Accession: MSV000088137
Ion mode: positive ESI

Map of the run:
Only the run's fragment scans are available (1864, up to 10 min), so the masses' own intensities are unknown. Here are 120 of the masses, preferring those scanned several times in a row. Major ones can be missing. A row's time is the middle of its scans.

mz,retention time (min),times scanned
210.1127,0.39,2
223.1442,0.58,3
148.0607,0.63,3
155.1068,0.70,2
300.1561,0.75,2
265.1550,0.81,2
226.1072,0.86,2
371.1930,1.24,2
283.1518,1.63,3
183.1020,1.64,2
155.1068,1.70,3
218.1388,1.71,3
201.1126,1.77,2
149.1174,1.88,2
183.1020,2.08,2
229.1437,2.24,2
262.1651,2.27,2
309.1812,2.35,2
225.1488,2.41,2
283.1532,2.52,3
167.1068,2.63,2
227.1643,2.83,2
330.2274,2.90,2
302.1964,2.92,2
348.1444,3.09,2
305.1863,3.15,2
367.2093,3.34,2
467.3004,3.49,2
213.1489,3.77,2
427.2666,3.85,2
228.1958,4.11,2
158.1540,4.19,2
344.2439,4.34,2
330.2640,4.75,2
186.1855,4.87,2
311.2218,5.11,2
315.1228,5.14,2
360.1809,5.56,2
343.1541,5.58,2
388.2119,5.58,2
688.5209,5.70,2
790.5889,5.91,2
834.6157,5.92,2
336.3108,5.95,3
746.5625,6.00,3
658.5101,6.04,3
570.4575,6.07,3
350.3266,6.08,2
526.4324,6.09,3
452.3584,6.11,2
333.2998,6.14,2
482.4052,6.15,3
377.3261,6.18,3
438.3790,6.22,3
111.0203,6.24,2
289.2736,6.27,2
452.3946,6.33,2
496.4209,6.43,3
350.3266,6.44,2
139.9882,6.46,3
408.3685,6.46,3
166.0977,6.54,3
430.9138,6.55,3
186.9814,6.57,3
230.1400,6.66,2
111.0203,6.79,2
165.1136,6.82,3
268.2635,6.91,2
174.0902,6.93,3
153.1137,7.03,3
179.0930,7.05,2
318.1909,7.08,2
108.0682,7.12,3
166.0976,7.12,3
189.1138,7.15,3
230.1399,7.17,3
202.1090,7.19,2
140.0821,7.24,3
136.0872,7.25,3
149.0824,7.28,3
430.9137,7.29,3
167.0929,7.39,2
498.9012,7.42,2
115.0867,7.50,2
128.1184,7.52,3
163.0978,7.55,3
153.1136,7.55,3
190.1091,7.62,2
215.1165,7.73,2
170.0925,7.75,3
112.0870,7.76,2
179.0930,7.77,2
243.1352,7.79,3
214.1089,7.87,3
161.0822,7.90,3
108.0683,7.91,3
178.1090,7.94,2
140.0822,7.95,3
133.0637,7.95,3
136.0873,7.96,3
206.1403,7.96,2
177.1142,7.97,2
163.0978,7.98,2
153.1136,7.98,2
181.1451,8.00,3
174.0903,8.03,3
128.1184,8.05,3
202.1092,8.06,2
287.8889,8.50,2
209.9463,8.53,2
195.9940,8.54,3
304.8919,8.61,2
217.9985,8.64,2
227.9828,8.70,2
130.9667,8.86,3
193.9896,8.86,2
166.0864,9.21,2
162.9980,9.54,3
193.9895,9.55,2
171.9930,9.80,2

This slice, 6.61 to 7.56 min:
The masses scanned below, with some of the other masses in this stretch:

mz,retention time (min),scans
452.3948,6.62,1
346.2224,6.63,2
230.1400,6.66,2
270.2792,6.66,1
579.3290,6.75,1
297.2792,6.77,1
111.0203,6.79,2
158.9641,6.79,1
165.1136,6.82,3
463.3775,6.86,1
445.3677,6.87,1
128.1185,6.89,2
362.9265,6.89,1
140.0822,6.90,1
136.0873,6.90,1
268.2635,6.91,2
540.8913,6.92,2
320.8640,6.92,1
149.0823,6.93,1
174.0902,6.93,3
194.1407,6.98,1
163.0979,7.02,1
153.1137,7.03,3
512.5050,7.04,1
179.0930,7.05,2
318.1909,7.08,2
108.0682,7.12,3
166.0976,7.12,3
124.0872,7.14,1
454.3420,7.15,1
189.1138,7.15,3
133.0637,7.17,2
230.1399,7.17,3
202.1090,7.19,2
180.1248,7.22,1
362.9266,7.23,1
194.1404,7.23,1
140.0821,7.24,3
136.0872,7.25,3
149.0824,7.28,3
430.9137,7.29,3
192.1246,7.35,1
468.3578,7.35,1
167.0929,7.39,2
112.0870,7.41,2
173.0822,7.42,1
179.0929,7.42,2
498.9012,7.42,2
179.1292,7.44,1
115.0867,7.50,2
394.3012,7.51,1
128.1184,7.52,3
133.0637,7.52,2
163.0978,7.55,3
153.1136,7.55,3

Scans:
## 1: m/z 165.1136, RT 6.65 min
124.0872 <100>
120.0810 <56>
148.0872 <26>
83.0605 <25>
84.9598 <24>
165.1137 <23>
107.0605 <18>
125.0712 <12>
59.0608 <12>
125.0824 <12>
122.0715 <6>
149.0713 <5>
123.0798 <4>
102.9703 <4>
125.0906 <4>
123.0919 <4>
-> The ion is C8H13N4+.

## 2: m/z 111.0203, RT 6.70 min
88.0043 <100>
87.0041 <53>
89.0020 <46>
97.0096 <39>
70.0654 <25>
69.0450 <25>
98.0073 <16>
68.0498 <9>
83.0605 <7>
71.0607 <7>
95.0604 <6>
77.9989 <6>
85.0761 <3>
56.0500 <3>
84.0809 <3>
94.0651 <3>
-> Formula: undetermined. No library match.

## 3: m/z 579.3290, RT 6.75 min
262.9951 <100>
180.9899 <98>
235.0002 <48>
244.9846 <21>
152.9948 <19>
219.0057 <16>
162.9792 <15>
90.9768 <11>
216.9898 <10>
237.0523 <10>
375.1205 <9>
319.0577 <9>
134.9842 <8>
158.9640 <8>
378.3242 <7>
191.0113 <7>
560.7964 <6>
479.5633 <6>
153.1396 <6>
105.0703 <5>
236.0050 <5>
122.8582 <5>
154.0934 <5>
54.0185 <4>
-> C28H52O10P+; most likely C28H51O10P as [M+H]+. No structure assigned.
Ranked candidates for C28H51O10P [M+H]+: CCCCOC(=O)CC(C(=O)OCCCC)P(=O)(OCCCC)C(CC(=O)OCCCC)C(=O)OCCCC (in silico) 18%; not listed 82%

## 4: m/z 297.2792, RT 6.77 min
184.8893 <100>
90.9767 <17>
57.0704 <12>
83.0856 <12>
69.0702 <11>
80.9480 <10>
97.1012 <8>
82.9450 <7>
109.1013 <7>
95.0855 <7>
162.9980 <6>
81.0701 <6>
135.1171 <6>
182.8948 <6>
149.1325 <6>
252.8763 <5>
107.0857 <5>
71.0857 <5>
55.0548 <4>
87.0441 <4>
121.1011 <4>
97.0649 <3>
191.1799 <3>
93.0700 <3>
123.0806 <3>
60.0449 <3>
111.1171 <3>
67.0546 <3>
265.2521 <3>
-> The ion is C19H37O2+. Much of the strong signal is not assigned to this ion.

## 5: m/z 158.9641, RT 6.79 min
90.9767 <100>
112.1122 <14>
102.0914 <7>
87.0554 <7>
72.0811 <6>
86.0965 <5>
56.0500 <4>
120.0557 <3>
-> Reads as salt cluster ion. A better scan would help confirm this.

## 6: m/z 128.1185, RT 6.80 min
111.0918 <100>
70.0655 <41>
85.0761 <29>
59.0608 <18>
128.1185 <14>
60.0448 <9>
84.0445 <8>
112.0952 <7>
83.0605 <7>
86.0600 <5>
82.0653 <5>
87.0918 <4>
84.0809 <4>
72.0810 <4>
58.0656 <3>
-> The ion is C6H14N3+.
Ranked candidates for C6H13N3 [M+H]+: 2-(2-methyl-4,5-dihydroimidazol-1-yl)ethanamine, CC1=NCCN1CCN 10%; not listed 90%

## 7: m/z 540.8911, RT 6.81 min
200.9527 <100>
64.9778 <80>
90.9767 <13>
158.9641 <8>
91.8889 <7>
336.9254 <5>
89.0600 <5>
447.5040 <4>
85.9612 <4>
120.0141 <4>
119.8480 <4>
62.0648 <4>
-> Reads as inorganic or metal-containing ion.

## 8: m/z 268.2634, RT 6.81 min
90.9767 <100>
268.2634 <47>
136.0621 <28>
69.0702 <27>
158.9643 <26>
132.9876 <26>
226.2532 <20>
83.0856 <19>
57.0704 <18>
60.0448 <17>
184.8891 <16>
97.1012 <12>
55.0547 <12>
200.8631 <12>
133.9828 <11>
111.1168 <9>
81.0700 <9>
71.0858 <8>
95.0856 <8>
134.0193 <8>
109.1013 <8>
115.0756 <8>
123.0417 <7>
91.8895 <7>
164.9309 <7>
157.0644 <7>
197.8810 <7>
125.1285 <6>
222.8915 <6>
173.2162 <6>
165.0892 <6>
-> Mass differences fit C2H2O to 226.2532. Best ion formula, uncertain: C17H34NO+. Much of the strong signal is not assigned to this ion.

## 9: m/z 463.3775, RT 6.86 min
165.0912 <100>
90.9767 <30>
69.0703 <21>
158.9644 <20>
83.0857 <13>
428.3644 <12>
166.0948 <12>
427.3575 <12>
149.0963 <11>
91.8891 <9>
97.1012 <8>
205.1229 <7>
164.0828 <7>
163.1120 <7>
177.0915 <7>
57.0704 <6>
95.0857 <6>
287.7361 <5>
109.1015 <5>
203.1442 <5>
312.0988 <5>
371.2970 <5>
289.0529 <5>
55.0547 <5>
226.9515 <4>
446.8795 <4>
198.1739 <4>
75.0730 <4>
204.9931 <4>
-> Mass differences fit 2 H2O to 427.3575. Tentatively Cc1c(C)c2c(c(C)c1O)CCC(C)(CCCC(C)CCCC(C)(O)CCCC(C)(C)O)O2 or a related isomer (C29H50O4, [M+H]+). Class: Prenol lipids.
Ranked candidates for C29H50O4 [M+H]+: Cc1c(C)c2c(c(C)c1O)CCC(C)(CCCC(C)CCCC(C)(O)CCCC(C)(C)O)O2 39%; Cc1c(C)c2c(c(C)c1O)CCC(C)(CCCC(C)CC(O)CC(C)CCCC(C)(C)O)O2 6%; not listed 55%

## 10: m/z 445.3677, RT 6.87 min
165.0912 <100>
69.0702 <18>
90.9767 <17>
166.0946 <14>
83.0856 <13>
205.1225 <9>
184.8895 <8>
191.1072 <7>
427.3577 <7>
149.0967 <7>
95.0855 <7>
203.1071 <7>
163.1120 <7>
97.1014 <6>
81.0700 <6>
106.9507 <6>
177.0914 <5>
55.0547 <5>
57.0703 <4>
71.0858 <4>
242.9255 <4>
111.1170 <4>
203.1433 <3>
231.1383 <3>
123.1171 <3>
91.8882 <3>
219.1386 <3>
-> Comes out with scan 9, and together they fit one molecule, C29H50O4, as [M+H]+ there and [M+H-H2O]+ here. The ion is then C29H49O3+.

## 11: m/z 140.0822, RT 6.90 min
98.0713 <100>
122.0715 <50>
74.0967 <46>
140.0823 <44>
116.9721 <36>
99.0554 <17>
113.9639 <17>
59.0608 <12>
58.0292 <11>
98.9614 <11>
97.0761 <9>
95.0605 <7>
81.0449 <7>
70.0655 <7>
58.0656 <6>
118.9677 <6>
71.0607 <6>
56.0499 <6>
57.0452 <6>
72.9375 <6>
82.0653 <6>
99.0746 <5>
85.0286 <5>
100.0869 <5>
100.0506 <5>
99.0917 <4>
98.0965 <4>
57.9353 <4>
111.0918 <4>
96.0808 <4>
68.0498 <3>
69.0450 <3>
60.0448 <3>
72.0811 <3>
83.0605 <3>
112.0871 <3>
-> C6H10N3O+; most likely C6H9N3O as [M+H]+. No structure assigned.

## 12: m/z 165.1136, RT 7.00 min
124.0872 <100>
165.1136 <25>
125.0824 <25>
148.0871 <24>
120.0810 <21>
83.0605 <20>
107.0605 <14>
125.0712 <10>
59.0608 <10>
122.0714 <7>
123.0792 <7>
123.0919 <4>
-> The ion is C8H13N4+.

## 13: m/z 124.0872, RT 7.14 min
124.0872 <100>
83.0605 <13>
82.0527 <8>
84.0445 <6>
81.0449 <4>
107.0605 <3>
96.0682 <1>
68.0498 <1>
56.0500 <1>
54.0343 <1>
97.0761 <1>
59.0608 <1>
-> The ion is C6H10N3+.

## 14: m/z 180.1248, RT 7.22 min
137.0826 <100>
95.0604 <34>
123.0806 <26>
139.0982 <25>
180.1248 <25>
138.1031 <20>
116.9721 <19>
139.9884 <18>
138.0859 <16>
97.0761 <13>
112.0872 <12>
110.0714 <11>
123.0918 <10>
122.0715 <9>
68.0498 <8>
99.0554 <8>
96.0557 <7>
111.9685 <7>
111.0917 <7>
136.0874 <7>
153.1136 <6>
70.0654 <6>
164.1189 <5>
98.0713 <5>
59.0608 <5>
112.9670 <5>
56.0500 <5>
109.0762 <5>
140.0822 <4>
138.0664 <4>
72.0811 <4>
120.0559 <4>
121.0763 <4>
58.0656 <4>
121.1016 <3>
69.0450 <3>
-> The ion is C8H14N5+.

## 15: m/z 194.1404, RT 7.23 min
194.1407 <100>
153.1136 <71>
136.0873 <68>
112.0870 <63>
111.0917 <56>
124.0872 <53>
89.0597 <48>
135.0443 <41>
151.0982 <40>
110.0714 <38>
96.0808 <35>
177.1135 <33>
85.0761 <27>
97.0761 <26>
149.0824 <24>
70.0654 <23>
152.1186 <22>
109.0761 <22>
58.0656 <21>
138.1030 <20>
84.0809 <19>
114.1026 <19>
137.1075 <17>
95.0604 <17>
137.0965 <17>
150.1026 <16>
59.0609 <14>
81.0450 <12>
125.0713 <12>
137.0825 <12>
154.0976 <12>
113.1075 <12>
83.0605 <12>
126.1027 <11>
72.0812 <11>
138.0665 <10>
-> The ion is C9H16N5+.

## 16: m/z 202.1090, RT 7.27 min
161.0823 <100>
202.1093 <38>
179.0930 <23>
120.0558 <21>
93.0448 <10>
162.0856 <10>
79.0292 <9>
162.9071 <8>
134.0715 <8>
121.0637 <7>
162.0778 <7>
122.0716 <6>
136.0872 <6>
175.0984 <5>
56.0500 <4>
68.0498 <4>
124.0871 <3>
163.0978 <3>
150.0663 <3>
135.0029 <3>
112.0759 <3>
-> The ion is C10H12N5+.

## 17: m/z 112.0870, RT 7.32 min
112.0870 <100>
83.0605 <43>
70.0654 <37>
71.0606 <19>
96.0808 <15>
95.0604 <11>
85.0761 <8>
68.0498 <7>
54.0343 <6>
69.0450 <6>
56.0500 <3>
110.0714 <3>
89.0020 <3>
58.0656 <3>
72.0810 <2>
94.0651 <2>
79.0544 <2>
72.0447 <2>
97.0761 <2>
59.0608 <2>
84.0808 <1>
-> The ion is C5H10N3+.

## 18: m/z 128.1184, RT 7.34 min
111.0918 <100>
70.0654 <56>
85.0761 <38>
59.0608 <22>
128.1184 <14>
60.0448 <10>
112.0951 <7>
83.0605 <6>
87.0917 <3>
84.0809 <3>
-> The ion is C6H14N3+.
Ranked candidates for C6H13N3 [M+H]+: 2-(2-methyl-4,5-dihydroimidazol-1-yl)ethanamine, CC1=NCCN1CCN 10%; not listed 90%

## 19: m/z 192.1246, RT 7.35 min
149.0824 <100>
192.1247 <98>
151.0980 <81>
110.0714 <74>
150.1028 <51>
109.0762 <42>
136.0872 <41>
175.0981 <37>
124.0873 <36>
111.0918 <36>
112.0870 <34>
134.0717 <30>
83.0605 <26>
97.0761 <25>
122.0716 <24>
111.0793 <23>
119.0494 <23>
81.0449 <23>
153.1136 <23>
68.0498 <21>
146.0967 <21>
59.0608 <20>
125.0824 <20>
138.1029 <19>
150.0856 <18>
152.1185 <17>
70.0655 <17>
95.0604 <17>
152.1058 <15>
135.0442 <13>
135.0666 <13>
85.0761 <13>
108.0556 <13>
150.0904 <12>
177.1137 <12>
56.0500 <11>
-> Best ion formula, uncertain: C9H14N5+.

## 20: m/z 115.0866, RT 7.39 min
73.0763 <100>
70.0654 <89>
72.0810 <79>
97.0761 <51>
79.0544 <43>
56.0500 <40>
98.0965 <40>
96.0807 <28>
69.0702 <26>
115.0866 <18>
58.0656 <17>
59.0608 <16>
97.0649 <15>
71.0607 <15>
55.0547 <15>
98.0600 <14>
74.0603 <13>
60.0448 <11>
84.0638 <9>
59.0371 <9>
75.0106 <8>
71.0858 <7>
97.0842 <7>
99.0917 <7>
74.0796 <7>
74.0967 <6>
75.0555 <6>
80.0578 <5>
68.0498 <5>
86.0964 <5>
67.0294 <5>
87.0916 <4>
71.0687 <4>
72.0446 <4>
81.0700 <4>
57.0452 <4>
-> C5H11N2O+; most likely C5H10N2O as [M+H]+. No structure assigned.

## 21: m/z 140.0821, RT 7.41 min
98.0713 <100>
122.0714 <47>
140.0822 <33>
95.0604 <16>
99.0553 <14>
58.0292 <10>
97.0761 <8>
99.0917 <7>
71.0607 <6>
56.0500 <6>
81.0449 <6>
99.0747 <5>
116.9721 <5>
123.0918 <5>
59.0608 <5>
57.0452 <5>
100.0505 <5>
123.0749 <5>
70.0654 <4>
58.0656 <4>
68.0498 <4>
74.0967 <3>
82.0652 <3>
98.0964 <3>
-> C6H10N3O+; most likely C6H9N3O as [M+H]+. No structure assigned.

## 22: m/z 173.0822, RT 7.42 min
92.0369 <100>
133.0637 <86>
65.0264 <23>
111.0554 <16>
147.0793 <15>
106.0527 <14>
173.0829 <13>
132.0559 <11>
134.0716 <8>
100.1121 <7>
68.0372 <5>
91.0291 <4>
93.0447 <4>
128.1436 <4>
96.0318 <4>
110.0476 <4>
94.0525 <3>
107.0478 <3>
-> The ion is C9H9N4+. Possibly formed in the source.

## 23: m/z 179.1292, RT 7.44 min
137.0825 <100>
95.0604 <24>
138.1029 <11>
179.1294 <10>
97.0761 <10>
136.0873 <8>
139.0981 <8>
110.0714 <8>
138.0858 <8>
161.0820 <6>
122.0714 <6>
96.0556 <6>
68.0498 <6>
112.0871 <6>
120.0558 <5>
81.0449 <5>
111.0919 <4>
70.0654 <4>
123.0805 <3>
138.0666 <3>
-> The ion is C9H15N4+.

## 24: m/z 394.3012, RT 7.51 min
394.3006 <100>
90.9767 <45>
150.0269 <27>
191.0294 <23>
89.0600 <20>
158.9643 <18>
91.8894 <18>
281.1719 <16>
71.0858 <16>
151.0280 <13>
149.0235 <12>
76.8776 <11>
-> Best ion formula, uncertain: C22H42NaO4+. The selected precursor is its M+1 isotope peak.

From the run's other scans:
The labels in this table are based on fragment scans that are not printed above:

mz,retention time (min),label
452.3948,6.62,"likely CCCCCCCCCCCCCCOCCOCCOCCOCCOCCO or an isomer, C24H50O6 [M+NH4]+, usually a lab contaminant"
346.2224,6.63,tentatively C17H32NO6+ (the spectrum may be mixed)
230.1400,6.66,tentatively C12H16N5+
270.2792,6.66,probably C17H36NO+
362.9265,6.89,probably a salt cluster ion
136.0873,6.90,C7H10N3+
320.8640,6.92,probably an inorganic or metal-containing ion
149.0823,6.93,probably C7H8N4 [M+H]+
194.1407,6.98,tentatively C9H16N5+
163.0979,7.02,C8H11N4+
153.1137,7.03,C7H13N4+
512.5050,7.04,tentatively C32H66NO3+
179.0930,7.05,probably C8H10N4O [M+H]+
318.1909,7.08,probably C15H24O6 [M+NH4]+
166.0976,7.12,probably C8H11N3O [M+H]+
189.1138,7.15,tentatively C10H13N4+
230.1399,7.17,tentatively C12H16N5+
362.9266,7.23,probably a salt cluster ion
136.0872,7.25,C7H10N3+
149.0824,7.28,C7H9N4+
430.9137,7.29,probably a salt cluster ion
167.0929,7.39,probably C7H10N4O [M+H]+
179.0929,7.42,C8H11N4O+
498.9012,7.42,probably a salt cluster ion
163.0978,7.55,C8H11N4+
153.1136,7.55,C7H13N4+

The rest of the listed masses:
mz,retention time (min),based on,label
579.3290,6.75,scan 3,probably C28H51O10P [M+H]+
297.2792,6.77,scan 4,probably C19H37O2+ (the spectrum may be mixed)
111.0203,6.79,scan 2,not assigned
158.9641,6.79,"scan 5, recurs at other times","probably a salt cluster ion (perhaps background, or a peak's tail)"
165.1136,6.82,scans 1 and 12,C8H13N4+
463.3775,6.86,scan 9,"tentatively Cc1c(C)c2c(c(C)c1O)CCC(C)(CCCC(C)CCCC(C)(O)CCCC(C)(C)O)O2 or an isomer, C29H50O4 [M+H]+"
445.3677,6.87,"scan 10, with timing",probably [M+H-H2O]+ of the molecule that gives 463.3775 (C29H50O4)
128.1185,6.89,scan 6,C6H14N3+
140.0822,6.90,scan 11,probably C6H9N3O [M+H]+
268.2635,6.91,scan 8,tentatively C17H34NO+ (the spectrum may be mixed)
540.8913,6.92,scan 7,probably an inorganic or metal-containing ion
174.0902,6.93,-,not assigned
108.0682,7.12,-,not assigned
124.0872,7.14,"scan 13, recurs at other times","C6H10N3+ (perhaps background, or a peak's tail)"
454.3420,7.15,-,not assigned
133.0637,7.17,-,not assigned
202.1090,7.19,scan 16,C10H12N5+
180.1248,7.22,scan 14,C8H14N5+
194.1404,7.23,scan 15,C9H16N5+
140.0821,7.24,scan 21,probably C6H9N3O [M+H]+
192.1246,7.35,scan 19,tentatively C9H14N5+
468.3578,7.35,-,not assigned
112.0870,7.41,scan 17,C5H10N3+
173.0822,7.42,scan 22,probably C9H9N4+
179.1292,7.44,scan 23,C9H15N4+
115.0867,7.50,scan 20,probably C5H10N2O [M+H]+
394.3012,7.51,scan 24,perhaps an isotope peak of C22H42NaO4+
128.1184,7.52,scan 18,C6H14N3+
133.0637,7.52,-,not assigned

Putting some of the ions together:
- At 6.86 min, 2 masses probably come from one molecule, tentatively Cc1c(C)c2c(c(C)c1O)CCC(C)(CCCC(C)CCCC(C)(O)CCCC(C)(C)O)O2 or an isomer (C29H50O4): 463.3775 [M+H]+ and 445.3677 [M+H-H2O]+.